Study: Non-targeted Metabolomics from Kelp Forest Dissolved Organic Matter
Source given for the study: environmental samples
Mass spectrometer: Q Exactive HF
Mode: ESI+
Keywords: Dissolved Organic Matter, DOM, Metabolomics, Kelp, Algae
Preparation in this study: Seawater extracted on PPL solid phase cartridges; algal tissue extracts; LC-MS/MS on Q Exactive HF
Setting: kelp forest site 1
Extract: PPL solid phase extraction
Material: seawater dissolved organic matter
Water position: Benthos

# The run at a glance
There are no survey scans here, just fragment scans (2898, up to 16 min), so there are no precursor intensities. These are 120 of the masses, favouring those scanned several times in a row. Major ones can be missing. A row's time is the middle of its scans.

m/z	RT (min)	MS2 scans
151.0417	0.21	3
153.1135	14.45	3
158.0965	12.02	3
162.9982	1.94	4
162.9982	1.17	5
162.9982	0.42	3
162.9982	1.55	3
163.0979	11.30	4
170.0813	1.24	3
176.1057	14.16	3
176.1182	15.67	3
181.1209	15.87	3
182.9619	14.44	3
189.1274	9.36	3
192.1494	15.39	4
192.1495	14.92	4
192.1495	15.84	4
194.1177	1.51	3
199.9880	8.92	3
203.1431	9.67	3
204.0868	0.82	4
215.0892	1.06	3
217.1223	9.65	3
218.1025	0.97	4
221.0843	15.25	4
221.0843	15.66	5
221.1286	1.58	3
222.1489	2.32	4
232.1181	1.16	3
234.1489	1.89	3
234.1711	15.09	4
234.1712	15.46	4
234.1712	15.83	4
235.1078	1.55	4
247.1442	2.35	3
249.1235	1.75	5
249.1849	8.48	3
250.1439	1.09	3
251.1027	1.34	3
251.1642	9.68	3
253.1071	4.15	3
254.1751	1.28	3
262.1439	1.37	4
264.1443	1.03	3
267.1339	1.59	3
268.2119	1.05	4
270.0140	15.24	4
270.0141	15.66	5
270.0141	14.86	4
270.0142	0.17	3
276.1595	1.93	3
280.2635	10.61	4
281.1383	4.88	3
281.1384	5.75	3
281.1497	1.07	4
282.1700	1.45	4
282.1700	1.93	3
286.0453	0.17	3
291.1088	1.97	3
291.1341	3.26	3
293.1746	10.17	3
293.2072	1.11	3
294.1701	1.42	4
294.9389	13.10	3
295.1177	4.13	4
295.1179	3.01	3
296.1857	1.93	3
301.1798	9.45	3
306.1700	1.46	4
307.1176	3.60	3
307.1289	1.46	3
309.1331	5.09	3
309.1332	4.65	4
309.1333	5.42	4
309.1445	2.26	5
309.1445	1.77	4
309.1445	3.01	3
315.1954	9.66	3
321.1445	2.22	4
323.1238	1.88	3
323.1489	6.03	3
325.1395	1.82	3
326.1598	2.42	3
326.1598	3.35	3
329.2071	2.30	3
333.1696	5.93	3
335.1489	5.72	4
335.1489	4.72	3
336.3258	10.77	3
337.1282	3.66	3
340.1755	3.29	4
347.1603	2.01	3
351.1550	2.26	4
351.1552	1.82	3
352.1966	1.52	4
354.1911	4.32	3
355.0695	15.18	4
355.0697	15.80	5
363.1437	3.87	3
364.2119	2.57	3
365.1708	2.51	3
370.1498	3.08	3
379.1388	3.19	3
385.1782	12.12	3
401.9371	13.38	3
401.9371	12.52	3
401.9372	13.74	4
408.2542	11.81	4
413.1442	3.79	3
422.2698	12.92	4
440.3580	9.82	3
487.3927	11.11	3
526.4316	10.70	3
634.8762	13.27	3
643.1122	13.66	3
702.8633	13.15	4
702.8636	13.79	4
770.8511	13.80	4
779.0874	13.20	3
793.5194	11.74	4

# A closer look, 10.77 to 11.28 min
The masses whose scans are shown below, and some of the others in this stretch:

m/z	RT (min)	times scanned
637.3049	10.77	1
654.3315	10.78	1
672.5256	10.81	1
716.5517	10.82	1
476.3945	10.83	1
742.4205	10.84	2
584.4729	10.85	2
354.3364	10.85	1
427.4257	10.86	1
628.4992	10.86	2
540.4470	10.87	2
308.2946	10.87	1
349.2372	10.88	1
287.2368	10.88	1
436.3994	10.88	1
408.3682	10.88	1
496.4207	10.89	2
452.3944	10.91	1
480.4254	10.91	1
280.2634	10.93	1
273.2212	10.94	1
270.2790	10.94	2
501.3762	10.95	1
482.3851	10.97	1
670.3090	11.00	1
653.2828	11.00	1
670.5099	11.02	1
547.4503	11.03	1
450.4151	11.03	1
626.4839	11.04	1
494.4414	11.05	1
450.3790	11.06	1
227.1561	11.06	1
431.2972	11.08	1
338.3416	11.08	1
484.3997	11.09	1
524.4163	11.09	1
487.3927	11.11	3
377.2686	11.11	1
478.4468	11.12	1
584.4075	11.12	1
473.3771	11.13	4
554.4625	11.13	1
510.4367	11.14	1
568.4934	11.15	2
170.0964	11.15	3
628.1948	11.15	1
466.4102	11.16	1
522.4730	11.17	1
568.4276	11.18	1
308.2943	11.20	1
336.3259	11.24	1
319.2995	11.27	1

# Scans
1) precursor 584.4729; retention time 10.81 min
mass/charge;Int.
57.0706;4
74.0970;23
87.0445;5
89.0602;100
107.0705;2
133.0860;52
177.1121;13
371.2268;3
Peaks explained: 177.1121 C8H17O4+, 133.0860 C6H13O3+, 89.0602 C4H9O2+, 87.0445 C4H7O2+, 57.0706 C4H9+. Ion formula C30H66NO9+; adduct and structure open. (p = 0.97) Likely class: Organooxygen compounds.

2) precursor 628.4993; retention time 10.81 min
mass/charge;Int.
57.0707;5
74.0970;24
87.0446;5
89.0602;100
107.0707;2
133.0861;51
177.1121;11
Peaks explained: 177.1121 C8H17O4+, 133.0861 C6H13O3+, 89.0602 C4H9O2+, 87.0446 C4H7O2+, 57.0707 C4H9+. Ion formula probably C32H70NO10+. (p = 0.88) Likely class: Organooxygen compounds.

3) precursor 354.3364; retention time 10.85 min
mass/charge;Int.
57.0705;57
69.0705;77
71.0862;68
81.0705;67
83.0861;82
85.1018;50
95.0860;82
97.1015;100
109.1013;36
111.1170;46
Assigned product ions: 97.1015 C7H13+, 95.0860 C7H11+, 83.0861 C6H11+, 69.0705 C5H9+. Ion formula C22H44NO2+; adduct and structure open. (p = 1.00)

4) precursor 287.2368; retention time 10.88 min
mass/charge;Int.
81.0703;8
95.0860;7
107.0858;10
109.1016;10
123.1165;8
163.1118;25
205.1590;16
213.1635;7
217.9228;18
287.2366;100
Fragments: 205.1590 C14H21O+, 163.1118 C11H15O+, 109.1016 C8H13+, 107.0858 C8H11+. Ion formula C20H31O+; adduct and structure open. (p = 1.00)

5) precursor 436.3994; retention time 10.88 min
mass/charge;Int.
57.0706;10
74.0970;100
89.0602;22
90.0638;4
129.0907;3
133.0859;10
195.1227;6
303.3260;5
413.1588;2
Ion formula probably C24H54NO5+. (p = 0.87) Likely class: Organooxygen compounds.

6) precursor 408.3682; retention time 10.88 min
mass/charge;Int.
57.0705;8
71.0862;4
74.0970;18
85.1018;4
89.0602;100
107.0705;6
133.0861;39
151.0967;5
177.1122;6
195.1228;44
Fragments: 195.1228 C8H19O5+, 151.0967 C6H15O4+, 107.0705 C4H11O3+, 71.0862 C5H11+, 57.0705 C4H9+. [M+NH4]+ of C22H46O5; a weak lead is 2-[2-[2-(2-tetradecoxyethoxy)ethoxy]ethoxy]ethanol, CCCCCCCCCCCCCCOCCOCCOCCOCCO or something close to it. (p = 0.64) Likely class: Organooxygen compounds.

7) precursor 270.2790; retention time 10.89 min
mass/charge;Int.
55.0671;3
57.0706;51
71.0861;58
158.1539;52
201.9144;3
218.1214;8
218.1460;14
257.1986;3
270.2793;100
Peaks explained: 158.1539 C9H20NO+, 71.0861 C5H11+, 57.0706 C4H9+. C17H36NO+; most likely C17H35NO as [M+H]+. No structure assigned. (p = 0.96).
Ranked candidates for C17H35NO [M+H]+:
- N,N-bis(2-ethylhexyl)formamide, CCCCC(CC)CN(C=O)CC(CC)CCCC: 0.28
- N,N-dioctylformamide, CCCCCCCCN(C=O)CCCCCCCC: 0.06
- N-octylnonanamide, CCCCCCCCNC(=O)CCCCCCCC: 0.04
- something else: 0.62

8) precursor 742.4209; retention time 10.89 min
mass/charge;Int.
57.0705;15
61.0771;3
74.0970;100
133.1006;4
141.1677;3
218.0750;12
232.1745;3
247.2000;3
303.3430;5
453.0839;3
Small ions: 74.0970 C4H12N+, 57.0705 C4H9+.

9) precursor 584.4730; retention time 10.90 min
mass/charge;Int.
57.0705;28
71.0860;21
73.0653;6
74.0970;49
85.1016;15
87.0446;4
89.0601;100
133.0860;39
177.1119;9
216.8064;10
Fragment formulas: 133.0860 C6H13O3+, 89.0601 C4H9O2+. Ion formula C30H66NO9+; adduct and structure open. (p = 1.00) Likely class: Organooxygen compounds.

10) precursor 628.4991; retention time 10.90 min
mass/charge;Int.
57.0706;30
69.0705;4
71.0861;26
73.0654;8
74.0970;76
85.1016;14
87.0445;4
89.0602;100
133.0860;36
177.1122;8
Fragment formulas: 133.0860 C6H13O3+, 89.0602 C4H9O2+, 57.0706 C4H9+. Ion formula probably C32H70NO10+. (p = 0.88) Likely class: Organooxygen compounds.

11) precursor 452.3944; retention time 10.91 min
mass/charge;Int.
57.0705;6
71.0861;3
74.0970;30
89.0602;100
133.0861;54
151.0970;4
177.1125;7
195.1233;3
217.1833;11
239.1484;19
Ion formula C24H54NO6+; adduct and structure open. (p = 1.00) Likely class: Organooxygen compounds.

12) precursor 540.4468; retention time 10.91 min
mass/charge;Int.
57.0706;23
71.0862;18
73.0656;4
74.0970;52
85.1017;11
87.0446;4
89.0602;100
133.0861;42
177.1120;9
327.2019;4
Fragments: 85.1017 C6H13+, 71.0862 C5H11+, 57.0706 C4H9+. Ion formula C28H62NO8+; adduct and structure open. (p = 0.94) Likely class: Organooxygen compounds.

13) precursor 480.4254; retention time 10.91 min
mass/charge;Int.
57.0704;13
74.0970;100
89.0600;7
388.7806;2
Ion formula probably C26H58NO6+. (p = 0.87) Likely class: Organooxygen compounds.

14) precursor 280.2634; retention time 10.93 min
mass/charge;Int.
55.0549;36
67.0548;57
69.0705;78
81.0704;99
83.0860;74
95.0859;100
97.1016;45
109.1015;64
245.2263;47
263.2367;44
Losses from the precursor: NH3 to 263.2367, H2O + NH3 to 245.2263. Fragments: 95.0859 C7H11+, 81.0704 C6H9+, 69.0705 C5H9+. Tentatively the lipid FA 18:2 amide (C18H33NO, [M+H]+). (p = 0.66)

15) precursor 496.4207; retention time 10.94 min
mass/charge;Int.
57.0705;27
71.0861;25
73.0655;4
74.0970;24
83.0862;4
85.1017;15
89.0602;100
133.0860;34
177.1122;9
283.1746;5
Assigned ions: 85.1017 C6H13+, 71.0861 C5H11+, 57.0705 C4H9+. Ion formula C26H58NO7+; adduct and structure open. (p = 0.99) Likely class: Organooxygen compounds.

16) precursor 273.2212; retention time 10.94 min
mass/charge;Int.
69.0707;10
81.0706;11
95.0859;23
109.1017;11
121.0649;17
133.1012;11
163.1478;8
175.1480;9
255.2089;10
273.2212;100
Peaks explained: 133.1012 C10H13+, 121.0649 C8H9O+, 109.1017 C8H13+, 95.0859 C7H11+, 81.0706 C6H9+, 69.0707 C5H9+. Ion formula C19H29O+; adduct and structure open. (p = 0.99)

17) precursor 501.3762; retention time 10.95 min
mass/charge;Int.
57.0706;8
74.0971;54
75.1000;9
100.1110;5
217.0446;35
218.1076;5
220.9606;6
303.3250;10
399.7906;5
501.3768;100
Ion formula C26H54NaO7+; adduct and structure open. Another ion of the same compound would help confirm this.

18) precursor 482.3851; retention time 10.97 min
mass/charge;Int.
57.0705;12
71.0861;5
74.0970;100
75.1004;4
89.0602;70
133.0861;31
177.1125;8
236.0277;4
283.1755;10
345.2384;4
Fragment formulas: 71.0861 C5H11+, 57.0705 C4H9+. Ion formula probably C28H52NO5+. (p = 0.80)

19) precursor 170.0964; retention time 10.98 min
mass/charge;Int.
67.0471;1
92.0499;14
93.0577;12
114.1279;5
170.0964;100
Ion formula C12H12N+; adduct and structure open. (p = 1.00) Likely class: Benzene and substituted derivatives.

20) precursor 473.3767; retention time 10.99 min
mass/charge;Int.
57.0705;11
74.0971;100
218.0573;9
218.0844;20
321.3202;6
Small ions: 74.0971 C4H12N+, 57.0705 C4H9+.

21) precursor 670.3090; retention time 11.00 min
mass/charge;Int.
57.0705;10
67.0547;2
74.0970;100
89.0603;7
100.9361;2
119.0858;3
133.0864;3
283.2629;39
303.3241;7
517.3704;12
Small ions: 89.0603 C4H9O2+, 74.0970 C4H12N+.

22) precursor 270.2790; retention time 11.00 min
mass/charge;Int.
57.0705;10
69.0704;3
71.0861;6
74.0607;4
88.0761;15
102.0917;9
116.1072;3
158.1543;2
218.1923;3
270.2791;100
Assigned ions: 88.0761 C4H10NO+, 57.0705 C4H9+. [M+H]+ of C17H35NO; a weak lead is Heptadecanamide, CCCCCCCCCCCCCCCCC(N)=O or something close to it. (p = 0.58) Likely class: Fatty Acyls.

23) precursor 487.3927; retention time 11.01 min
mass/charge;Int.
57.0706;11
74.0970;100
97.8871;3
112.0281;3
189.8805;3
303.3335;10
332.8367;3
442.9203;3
Small ions: 74.0970 C4H12N+. Candidate ion formulas, none certain: C27H55N2O3S+ 0.19.

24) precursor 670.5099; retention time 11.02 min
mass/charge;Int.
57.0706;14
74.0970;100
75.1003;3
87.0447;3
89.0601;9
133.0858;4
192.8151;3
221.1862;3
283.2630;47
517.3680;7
Fragment formulas: 283.2630 C18H35O2+, 89.0601 C4H9O2+, 57.0706 C4H9+. Ion formula C34H72NO11+; adduct and structure open. (p = 0.91)

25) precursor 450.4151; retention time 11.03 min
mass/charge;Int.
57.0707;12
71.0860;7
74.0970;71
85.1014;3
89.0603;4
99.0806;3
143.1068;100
Small ions: 143.1068 C8H15O2+, 74.0970 C4H12N+, 71.0860 C5H11+.

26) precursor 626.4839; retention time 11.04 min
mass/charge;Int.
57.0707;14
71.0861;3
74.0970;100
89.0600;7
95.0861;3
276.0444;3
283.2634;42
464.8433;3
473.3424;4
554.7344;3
Peaks explained: 283.2634 C18H35O2+, 57.0707 C4H9+. Ion formula C32H68NO10+; adduct and structure open. (p = 0.98) Likely class: Fatty Acyls.

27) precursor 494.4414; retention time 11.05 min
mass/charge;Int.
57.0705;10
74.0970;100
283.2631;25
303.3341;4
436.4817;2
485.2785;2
Ion formula probably C27H60NO6+. The call may need more than this one scan. (p = 0.60)

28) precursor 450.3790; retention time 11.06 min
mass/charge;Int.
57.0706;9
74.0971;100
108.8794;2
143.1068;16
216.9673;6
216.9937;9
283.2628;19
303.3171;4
Assigned product ions: 143.1068 C8H15O2+, 57.0706 C4H9+. Ion formula probably C24H52NO6+. (p = 0.62)

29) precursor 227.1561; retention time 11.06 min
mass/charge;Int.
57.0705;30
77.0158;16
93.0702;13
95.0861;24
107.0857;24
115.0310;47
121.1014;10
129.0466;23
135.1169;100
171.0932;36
Losses from the precursor: C4H8 to 171.0932. Small ions: 135.1169 C10H15+, 121.1014 C9H13+, 107.0857 C8H11+, 95.0861 C7H11+, 93.0702 C7H9+.

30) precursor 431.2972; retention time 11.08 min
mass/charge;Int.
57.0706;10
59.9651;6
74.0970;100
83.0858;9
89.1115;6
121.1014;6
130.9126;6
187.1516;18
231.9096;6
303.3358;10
Small ions: 121.1014 C9H13+, 83.0858 C6H11+, 74.0970 C4H12N+.

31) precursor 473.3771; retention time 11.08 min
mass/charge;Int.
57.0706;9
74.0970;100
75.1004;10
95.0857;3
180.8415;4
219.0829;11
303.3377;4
Small ions: 74.0970 C4H12N+. Candidate ion formulas, none certain: C26H53N2O3S+ 0.19.

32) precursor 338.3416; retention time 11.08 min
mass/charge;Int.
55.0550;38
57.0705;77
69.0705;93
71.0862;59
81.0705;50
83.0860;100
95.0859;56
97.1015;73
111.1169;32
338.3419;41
Peaks explained: 97.1015 C7H13+, 83.0860 C6H11+, 69.0705 C5H9+, 57.0705 C4H9+. C22H44NO+; most likely C22H43NO as [M+H]+. No structure assigned. (p = 0.92) Likely class: Fatty Acyls.

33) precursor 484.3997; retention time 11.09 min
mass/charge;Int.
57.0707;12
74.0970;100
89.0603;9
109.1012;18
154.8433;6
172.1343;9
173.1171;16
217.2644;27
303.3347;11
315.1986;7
Ion formula C28H54NO5+; adduct and structure open. This scan alone may not settle the call. (p = 0.94)

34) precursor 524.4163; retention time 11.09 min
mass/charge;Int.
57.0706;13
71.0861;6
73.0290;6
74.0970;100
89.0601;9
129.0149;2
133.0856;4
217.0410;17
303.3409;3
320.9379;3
Small ions: 89.0601 C4H9O2+, 74.0970 C4H12N+, 73.0290 C3H5O2+, 71.0861 C5H11+. Candidate ion formulas, none certain: C27H58NO8+ 0.67.

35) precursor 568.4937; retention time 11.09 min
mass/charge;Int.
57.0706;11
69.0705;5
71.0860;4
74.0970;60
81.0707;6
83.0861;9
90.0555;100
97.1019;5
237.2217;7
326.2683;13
Fragments: 90.0555 C3H8NO2+, 74.0970 C4H12N+. [M+H]+ of C34H65NO5; a weak lead is CC(C)CCCCCCCCCCCC(=O)OC(CCCCCCCCCCCC(C)C)CC(=O)NCC(=O)O or something close to it. (p = 0.51) Likely class: Carboxylic acids and derivatives.

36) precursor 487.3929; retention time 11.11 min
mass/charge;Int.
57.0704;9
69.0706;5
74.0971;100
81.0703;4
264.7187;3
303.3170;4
Small ions: 74.0971 C4H12N+, 57.0704 C4H9+. Candidate ion formulas, none certain: C27H55N2O3S+ 0.28.

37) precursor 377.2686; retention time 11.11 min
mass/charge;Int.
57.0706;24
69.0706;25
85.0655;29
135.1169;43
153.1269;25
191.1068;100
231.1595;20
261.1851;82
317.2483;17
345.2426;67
Fragments: 345.2426 C22H33O3+, 261.1851 C17H25O2+, 191.1068 C12H15O2+. C23H37O4+; most likely C23H36O4 as [M+H]+. No structure assigned. (p = 0.93)

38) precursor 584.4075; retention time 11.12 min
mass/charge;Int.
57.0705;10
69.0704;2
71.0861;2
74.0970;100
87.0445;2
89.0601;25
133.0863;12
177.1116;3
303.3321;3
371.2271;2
Small ions: 133.0863 C6H13O3+, 89.0601 C4H9O2+, 74.0970 C4H12N+, 57.0705 C4H9+. Possible markers: 89.0601 (polyethylene glycol unit).

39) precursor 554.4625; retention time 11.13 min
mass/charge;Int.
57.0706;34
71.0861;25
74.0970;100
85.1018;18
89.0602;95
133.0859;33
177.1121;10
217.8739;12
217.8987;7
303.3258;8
Peaks explained: 85.1018 C6H13+, 71.0861 C5H11+, 57.0706 C4H9+. Ion formula C29H64NO8+; adduct and structure open. (p = 1.00) Likely class: Organooxygen compounds.

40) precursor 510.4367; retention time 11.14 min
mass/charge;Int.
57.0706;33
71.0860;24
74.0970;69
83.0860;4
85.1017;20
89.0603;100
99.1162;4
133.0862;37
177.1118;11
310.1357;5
Ion formula C27H60NO7+; adduct and structure open. (p = 0.99) Likely class: Organooxygen compounds.

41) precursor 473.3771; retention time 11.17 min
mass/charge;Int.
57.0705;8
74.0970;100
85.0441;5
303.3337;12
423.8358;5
Small ions: 74.0970 C4H12N+. Candidate ion formulas, none certain: C26H53N2O3S+ 0.13.

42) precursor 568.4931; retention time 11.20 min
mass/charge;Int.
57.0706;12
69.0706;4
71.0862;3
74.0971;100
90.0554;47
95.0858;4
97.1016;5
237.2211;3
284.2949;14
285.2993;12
Assigned product ions: 284.2949 C18H38NO+, 90.0554 C3H8NO2+, 74.0971 C4H12N+, 57.0706 C4H9+. C34H66NO5+; most likely C34H65NO5 as [M+H]+. No structure assigned. (p = 0.95) Likely class: Carboxylic acids and derivatives.

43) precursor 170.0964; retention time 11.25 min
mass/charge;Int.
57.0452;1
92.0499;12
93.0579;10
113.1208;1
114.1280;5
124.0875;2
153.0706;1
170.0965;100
Peaks explained: 153.0706 C12H9+, 92.0499 C6H6N+. Ion formula C12H12N+; adduct and structure open. (p = 1.00) Likely class: Benzene and substituted derivatives.

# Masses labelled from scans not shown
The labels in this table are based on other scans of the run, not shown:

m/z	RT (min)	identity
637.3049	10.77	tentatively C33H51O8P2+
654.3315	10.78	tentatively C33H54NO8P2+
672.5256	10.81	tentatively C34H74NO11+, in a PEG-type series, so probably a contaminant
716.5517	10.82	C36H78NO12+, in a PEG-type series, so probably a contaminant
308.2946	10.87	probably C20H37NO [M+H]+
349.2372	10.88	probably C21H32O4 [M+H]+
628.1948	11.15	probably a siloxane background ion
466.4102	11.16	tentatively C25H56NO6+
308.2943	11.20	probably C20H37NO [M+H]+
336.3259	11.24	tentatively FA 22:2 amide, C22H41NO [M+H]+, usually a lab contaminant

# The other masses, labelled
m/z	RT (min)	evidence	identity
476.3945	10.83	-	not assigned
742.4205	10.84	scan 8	not assigned
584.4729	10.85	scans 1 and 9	C30H66NO9+, in a PEG-type series, so probably a contaminant
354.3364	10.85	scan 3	C22H44NO2+
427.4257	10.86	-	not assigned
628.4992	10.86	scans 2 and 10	tentatively C32H70NO10+, in a PEG-type series, so probably a contaminant
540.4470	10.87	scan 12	C28H62NO8+, in a PEG-type series, so probably a contaminant
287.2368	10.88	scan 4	C20H31O+
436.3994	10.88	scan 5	tentatively C24H54NO5+, in a PEG-type series, so probably a contaminant
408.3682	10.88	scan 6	tentatively 2-[2-[2-(2-tetradecoxyethoxy)ethoxy]ethoxy]ethanol or an isomer, C22H46O5 [M+NH4]+, usually a lab contaminant
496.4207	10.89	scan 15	C26H58NO7+, in a PEG-type series, so probably a contaminant
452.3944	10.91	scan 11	C24H54NO6+, in a PEG-type series, so probably a contaminant
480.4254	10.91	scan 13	tentatively C26H58NO6+, in a PEG-type series, so probably a contaminant
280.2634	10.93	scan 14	tentatively FA 18:2 amide, C18H33NO [M+H]+
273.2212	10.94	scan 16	C19H29O+
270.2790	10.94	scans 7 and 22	tentatively Heptadecanamide or an isomer, C17H35NO [M+H]+, usually a lab contaminant
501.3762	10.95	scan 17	probably C26H54NaO7+
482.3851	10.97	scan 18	tentatively C28H52NO5+
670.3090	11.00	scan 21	not assigned
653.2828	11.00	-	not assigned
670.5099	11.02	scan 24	C34H72NO11+
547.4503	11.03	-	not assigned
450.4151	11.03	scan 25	not assigned
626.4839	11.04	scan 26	C32H68NO10+
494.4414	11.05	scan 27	tentatively C27H60NO6+
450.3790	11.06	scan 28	tentatively C24H52NO6+
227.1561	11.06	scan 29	not assigned
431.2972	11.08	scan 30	not assigned
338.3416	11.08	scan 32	probably C22H43NO [M+H]+
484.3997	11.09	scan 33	probably C28H54NO5+
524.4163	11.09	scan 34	not assigned
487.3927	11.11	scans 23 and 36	not assigned
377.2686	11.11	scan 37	probably C23H36O4 [M+H]+
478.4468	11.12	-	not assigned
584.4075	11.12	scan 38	not assigned
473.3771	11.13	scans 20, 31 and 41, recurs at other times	not assigned (perhaps background, or a peak's tail)
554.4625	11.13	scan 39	C29H64NO8+
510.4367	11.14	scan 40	C27H60NO7+
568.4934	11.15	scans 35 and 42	tentatively CC(C)CCCCCCCCCCCC(=O)OC(CCCCCCCCCCCC(C)C)CC(=O)NCC(=O)O or an isomer, C34H65NO5 [M+H]+
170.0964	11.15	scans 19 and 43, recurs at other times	C12H12N+ (perhaps background, or a peak's tail)
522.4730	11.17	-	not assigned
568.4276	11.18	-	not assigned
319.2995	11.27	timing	probably [M+H-NH3]+ of the molecule that gives 336.3259 (tentatively FA 22:2 amide), usually a lab contaminant

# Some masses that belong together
- At 11.24 min, 2 masses probably come from one molecule, tentatively FA 22:2 amide (C22H41NO), usually a lab contaminant: 336.3259 [M+H]+ and 319.2995 [M+H-NH3]+.